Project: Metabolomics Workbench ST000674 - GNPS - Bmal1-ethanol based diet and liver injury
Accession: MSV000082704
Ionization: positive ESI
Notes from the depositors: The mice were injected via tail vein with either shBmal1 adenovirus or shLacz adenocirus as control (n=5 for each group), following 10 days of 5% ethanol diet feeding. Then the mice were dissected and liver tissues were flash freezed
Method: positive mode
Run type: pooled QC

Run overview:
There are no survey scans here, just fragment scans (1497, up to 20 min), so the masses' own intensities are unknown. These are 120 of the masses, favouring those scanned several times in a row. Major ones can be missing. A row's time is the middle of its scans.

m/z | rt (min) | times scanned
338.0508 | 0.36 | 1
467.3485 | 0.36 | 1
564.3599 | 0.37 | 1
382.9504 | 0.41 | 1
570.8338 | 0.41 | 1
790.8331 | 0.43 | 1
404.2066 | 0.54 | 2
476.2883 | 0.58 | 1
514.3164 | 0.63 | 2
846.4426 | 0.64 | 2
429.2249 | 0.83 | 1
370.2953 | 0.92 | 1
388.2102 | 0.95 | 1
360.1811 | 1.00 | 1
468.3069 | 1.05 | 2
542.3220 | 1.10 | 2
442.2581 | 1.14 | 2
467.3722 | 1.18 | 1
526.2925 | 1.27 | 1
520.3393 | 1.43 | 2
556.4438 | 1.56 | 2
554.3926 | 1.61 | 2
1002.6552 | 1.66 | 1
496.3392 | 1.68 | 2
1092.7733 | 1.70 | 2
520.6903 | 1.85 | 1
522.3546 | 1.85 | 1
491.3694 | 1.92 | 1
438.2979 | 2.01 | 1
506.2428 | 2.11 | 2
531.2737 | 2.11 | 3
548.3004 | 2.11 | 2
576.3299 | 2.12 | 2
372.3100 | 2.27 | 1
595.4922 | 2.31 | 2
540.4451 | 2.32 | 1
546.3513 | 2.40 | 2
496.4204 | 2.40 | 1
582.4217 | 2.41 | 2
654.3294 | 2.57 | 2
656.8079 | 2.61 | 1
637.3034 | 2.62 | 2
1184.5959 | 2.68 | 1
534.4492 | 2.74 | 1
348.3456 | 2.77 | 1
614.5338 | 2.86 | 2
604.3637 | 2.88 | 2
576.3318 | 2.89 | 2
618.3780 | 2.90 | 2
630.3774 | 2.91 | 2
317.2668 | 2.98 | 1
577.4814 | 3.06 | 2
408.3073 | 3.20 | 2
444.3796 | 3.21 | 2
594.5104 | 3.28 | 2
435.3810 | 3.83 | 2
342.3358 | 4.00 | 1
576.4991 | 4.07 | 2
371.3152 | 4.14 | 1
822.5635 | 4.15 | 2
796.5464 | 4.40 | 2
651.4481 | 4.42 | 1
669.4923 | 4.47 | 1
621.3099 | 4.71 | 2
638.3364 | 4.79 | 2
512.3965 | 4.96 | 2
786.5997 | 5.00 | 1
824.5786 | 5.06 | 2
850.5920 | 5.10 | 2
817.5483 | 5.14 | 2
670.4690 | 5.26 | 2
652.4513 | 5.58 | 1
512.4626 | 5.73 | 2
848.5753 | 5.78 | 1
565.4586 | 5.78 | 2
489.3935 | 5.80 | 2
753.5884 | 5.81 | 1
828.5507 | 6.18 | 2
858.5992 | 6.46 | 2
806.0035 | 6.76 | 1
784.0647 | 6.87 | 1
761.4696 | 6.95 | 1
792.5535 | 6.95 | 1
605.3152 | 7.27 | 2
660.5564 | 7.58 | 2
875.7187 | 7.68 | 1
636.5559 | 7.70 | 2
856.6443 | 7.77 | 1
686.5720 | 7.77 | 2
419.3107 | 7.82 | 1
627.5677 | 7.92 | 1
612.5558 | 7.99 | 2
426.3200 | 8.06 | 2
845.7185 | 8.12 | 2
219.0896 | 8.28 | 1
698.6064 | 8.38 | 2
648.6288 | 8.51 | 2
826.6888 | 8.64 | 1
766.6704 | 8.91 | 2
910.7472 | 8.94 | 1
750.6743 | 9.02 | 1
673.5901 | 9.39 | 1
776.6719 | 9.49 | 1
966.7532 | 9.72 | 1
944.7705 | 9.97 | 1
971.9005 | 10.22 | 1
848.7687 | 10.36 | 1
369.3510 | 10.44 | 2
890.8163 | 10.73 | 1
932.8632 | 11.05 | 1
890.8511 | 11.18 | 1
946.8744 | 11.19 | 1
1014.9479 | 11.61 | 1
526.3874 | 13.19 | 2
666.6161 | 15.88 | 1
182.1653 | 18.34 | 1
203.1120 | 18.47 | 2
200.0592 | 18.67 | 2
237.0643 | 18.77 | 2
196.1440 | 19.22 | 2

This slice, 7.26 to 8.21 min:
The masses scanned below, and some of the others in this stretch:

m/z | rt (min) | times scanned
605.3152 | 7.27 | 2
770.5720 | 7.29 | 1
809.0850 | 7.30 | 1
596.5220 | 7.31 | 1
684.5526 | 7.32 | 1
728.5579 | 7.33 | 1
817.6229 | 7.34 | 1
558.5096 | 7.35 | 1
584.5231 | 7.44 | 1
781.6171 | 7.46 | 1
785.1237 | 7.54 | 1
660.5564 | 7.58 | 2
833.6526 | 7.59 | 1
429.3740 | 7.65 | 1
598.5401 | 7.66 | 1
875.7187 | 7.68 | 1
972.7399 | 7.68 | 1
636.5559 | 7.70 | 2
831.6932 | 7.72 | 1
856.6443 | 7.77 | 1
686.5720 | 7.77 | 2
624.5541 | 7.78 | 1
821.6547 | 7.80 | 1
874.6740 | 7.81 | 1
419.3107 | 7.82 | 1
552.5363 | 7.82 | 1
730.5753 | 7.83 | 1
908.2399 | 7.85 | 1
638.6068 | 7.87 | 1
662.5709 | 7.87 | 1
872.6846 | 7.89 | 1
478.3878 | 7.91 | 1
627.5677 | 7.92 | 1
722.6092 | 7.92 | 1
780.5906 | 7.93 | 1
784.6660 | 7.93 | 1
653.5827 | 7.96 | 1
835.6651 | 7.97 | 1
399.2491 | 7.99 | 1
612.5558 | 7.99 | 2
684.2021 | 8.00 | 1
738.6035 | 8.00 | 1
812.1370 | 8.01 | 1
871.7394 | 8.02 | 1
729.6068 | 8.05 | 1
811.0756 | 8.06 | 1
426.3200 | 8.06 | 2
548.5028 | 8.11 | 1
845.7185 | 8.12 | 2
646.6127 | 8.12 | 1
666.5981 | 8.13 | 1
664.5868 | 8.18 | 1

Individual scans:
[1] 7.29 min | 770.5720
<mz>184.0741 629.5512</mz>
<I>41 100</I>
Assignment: The ion is C43H81NO8P+. (p = 1.00). Likely class: Glycerophospholipids.
Assigned peaks:
- m/z 184.0741 C5H15NO4P+
- m/z 629.5512 C41H73O4+

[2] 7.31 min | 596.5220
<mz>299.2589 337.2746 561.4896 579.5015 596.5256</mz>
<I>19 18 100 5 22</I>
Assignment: Best ion formula, uncertain: C36H70NO5+.
Assigned peaks:
- m/z 299.2589 C18H35O3+
- m/z 337.2746 C21H37O3+
- m/z 561.4896 C36H65O4+ loss of H2O + NH3
- m/z 596.5256 precursor

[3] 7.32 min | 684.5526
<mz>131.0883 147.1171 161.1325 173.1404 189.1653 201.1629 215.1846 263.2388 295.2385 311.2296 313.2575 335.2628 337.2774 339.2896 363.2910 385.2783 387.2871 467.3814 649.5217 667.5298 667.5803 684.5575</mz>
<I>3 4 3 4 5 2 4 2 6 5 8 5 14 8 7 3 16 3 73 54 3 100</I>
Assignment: Best ion formula, uncertain: C43H74NO5+.
Assigned peaks:
- m/z 147.1171 C11H15+
- m/z 337.2774 C24H35N+•
- m/z 339.2896 C21H39O3+
- m/z 363.2910 C23H39O3+
- m/z 649.5217 C43H69O4+ loss of H2O + NH3
- m/z 667.5298 C43H71O5+ loss of NH3
- m/z 684.5575 precursor

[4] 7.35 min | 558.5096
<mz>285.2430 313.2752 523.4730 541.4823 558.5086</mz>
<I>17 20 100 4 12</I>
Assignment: Best ion formula, uncertain: C33H68NO5+.
Assigned peaks:
- m/z 285.2430 C17H33O3+
- m/z 313.2752 C19H37O3+
- m/z 523.4730 C33H63O4+ loss of H2O + NH3
- m/z 558.5086 precursor

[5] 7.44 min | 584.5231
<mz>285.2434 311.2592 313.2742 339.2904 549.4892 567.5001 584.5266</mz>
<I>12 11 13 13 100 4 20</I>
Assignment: Ion C35H70NO5+, likely [M+NH4]+ of C35H66O5; structure open. (p = 1.00). Likely class: Glycerolipids.
Assigned peaks:
- m/z 285.2434 C17H33O3+
- m/z 311.2592 C19H35O3+
- m/z 313.2742 C19H37O3+
- m/z 339.2904 C21H39O3+
- m/z 549.4892 C35H65O4+ loss of H2O + NH3
- m/z 584.5266 precursor

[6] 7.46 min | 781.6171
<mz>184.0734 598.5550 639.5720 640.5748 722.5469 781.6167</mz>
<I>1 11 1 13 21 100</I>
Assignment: Ion C43H87N2NaO6P+, likely [M+Na]+ of C43H87N2O6P; structure open. (p = 0.90). Likely class: Sphingolipids.
Assigned peaks:
- m/z 722.5469 C40H78NNaO6P+ loss of C3H9N
- m/z 781.6167 precursor

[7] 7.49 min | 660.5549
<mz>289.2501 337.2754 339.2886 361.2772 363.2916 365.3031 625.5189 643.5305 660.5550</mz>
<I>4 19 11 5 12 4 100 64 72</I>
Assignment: Ion C41H74NO5+, likely [M+NH4]+ of C41H70O5; structure open. (p = 1.00). Likely class: Glycerolipids.
Assigned peaks:
- m/z 337.2754 C21H37O3+
- m/z 339.2886 C21H39O3+
- m/z 363.2916 C26H37N+•
- m/z 625.5189 C41H69O4+ loss of H2O + NH3
- m/z 643.5305 C41H71O5+ loss of NH3
- m/z 660.5550 precursor

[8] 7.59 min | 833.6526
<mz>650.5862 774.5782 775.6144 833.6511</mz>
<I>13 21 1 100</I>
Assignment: Lipid SM 42:3;O2 (C47H91N2O6P, [M+Na]+); chains and positions are not fixed. (p = 0.97).
Assigned peaks:
- m/z 774.5782 C44H82NNaO6P+ loss of C3H9N
- m/z 833.6511 precursor

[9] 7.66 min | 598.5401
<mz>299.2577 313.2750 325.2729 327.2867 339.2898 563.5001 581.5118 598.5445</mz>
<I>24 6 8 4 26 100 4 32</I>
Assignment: Lipid: DG 15:0_18:1 (C36H68O5, [M+NH4]+). Chain lengths come from the fragments; sn-positions and double-bond positions are open.
Assigned peaks:
- m/z 299.2577 C18H35O3+
- m/z 313.2750 C19H37O3+
- m/z 325.2729 C20H37O3+
- m/z 339.2898 C21H39O3+
- m/z 581.5118 C36H69O5+ loss of NH3
- m/z 598.5445 precursor

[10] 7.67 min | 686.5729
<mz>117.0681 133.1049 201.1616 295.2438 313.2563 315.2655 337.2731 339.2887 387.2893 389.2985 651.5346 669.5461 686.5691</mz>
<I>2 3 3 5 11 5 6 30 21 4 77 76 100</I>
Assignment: diacylglycerol; DG 18:1_22:5; C43H72O5; [M+NH4]+.
Assigned peaks:
- m/z 337.2731 C21H37O3+
- m/z 339.2887 C21H39O3+
- m/z 387.2893 C25H39O3+
- m/z 651.5346 C43H71O4+ loss of H2O + NH3
- m/z 669.5461 C43H73O5+ loss of NH3
- m/z 686.5691 precursor

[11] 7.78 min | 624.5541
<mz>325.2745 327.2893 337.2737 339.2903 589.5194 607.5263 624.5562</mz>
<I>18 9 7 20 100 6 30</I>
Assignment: Level 3: DG 35:2 | C38H70O5 | [M+NH4]+.
Assigned peaks:
- m/z 325.2745 C20H37O3+
- m/z 327.2893 C20H39O3+
- m/z 337.2737 C21H37O3+
- m/z 339.2903 C21H39O3+
- m/z 589.5194 C38H69O4+ loss of H2O + NH3
- m/z 624.5562 precursor

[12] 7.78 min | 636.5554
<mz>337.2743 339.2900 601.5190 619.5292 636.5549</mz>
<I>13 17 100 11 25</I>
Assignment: Ion C39H74NO5+, likely [M+NH4]+ of C39H70O5; structure open. (p = 0.99).
Assigned peaks:
- m/z 337.2743 C21H37O3+
- m/z 339.2900 C21H39O3+
- m/z 601.5190 C39H69O4+ loss of H2O + NH3
- m/z 619.5292 C39H71O5+ loss of NH3
- m/z 636.5549 precursor

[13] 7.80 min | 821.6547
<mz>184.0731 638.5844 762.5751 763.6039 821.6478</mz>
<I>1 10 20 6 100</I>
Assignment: Probably SM 41:2;O2, C46H91N2O6P, as [M+Na]+. (p = 0.90).
Assigned peaks:
- m/z 638.5844 C41H77NNaO2+
- m/z 762.5751 C43H82NNaO6P+ loss of C3H9N
- m/z 821.6478 precursor

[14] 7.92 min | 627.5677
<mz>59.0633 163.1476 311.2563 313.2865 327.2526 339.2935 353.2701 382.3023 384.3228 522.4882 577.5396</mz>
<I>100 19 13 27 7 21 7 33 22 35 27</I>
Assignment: The ion is C37H75N2O5+. Another ion of the same compound would help confirm this.

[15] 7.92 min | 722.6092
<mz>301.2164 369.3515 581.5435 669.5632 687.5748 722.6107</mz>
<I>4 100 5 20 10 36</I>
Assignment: Lipid CE 20:4;O2 (C47H76O4, [M+NH4]+); chains and positions are not fixed. (p = 0.91).
Assigned peaks:
- m/z 301.2164 C20H29O2+
- m/z 369.3515 C27H45+
- m/z 669.5632 C47H73O2+ loss of 2 H2O + NH3
- m/z 722.6107 precursor

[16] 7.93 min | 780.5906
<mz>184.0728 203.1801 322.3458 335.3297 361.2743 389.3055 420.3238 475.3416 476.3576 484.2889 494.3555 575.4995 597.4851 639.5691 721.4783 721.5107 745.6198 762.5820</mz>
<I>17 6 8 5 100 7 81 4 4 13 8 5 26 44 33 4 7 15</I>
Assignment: The ion is C45H83NO7P+. (p = 1.00). Likely class: Glycerophospholipids.
Assigned peaks:
- m/z 184.0728 C5H15NO4P+
- m/z 203.1801 C15H23+
- m/z 322.3458 C22H44N+
- m/z 335.3297 C23H43O+
- m/z 361.2743 C23H37O3+
- m/z 389.3055 C25H41O3+
- m/z 420.3238 C22H47NO4P+
- m/z 597.4851 C32H70O7P+
- m/z 639.5691 C43H75O3+
- m/z 762.5820 C45H81NO6P+ loss of H2O

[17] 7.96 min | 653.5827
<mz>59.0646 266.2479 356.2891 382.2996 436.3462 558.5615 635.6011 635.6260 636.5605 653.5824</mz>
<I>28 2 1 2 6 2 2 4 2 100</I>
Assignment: The ion is C39H77N2O5+. Another ion of the same compound would help confirm this.

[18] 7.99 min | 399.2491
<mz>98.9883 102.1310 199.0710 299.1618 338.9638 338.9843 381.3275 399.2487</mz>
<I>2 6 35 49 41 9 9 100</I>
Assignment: The ion is C18H40O7P+. A better scan would help confirm this.

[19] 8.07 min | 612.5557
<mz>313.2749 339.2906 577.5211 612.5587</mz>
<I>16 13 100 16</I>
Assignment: Ion C37H74NO5+, likely [M+NH4]+ of C37H70O5; structure open. (p = 0.97). Likely class: Glycerolipids.
Assigned peaks:
- m/z 313.2749 C19H37O3+
- m/z 339.2906 C21H39O3+
- m/z 577.5211 C37H69O4+ loss of H2O + NH3
- m/z 612.5587 precursor

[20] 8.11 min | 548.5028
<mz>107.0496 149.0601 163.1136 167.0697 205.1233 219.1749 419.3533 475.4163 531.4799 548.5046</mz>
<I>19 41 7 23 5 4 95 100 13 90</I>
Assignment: The ion is C35H66NO3+. (p = 1.00). Likely class: Fatty Acyls.
Assigned peaks:
- m/z 107.0496 C7H7O+
- m/z 149.0601 C9H9O2+
- m/z 167.0697 C9H11O3+
- m/z 205.1233 C13H17O2+
- m/z 419.3533 C27H47O3+
- m/z 475.4163 C31H55O3+ loss of C4H11N
- m/z 531.4799 C35H63O3+ loss of NH3
- m/z 548.5046 precursor

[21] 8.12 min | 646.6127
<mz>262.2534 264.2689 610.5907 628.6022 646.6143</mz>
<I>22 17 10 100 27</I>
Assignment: The ion is C42H80NO3+. (p = 0.99). Likely class: Sphingolipids.
Assigned peaks:
- m/z 262.2534 C18H32N+
- m/z 264.2689 C18H34N+
- m/z 610.5907 C42H76NO+ loss of 2 H2O
- m/z 628.6022 C42H78NO2+ loss of H2O
- m/z 646.6143 precursor

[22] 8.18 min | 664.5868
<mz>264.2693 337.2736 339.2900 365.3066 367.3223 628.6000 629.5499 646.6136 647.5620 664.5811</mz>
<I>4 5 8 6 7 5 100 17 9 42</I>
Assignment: Best ion formula, uncertain: C41H78NO5+.
Assigned peaks:
- m/z 264.2693 C18H34N+
- m/z 337.2736 C21H37O3+
- m/z 339.2900 C21H39O3+
- m/z 365.3066 C23H41O3+
- m/z 367.3223 C23H43O3+
- m/z 629.5499 C41H73O4+ loss of H2O + NH3
- m/z 647.5620 C41H75O5+ loss of NH3
- m/z 664.5811 precursor

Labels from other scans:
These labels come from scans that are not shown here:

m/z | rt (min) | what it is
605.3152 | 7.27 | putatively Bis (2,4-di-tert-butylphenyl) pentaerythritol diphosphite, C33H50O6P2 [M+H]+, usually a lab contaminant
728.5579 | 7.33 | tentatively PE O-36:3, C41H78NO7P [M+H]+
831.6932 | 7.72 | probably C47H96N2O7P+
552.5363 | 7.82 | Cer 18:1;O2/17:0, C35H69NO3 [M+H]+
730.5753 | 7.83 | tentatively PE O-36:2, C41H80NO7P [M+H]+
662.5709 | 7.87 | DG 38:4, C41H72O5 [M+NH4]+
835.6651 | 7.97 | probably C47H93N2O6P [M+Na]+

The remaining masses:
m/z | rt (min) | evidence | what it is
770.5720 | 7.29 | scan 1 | C43H81NO8P+
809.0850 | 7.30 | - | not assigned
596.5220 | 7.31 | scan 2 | tentatively C36H70NO5+
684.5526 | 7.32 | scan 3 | tentatively C43H74NO5+
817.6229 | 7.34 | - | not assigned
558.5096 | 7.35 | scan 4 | tentatively C33H68NO5+
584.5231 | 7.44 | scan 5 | probably C35H66O5 [M+NH4]+
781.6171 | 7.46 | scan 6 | probably C43H87N2O6P [M+Na]+
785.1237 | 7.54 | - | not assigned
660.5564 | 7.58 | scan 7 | probably C41H70O5 [M+NH4]+
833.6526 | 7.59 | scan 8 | SM 42:3;O2, C47H91N2O6P [M+Na]+
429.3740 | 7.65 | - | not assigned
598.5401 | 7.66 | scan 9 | DG 15:0_18:1, C36H68O5 [M+NH4]+
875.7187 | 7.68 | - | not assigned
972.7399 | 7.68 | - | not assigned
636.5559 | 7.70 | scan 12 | probably C39H70O5 [M+NH4]+
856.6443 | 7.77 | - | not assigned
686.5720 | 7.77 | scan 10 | DG 18:1_22:5, C43H72O5 [M+NH4]+
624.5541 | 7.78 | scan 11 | DG 35:2, C38H70O5 [M+NH4]+
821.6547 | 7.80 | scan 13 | likely SM 41:2;O2, C46H91N2O6P [M+Na]+
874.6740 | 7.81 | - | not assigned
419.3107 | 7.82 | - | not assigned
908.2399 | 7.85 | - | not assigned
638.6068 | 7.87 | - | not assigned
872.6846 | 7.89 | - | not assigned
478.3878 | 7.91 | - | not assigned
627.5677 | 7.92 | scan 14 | probably C37H75N2O5+
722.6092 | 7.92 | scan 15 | CE 20:4;O2, C47H76O4 [M+NH4]+
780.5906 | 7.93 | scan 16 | C45H83NO7P+
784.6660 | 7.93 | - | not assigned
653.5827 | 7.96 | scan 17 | probably C39H77N2O5+
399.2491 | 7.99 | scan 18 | probably C18H40O7P+
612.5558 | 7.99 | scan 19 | probably C37H70O5 [M+NH4]+
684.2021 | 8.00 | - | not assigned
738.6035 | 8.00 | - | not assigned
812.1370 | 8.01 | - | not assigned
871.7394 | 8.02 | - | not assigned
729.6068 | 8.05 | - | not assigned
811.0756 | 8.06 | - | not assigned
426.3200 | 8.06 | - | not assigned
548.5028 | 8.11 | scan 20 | C35H66NO3+
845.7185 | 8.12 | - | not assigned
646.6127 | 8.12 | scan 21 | C42H80NO3+
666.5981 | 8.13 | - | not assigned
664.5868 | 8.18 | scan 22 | tentatively C41H78NO5+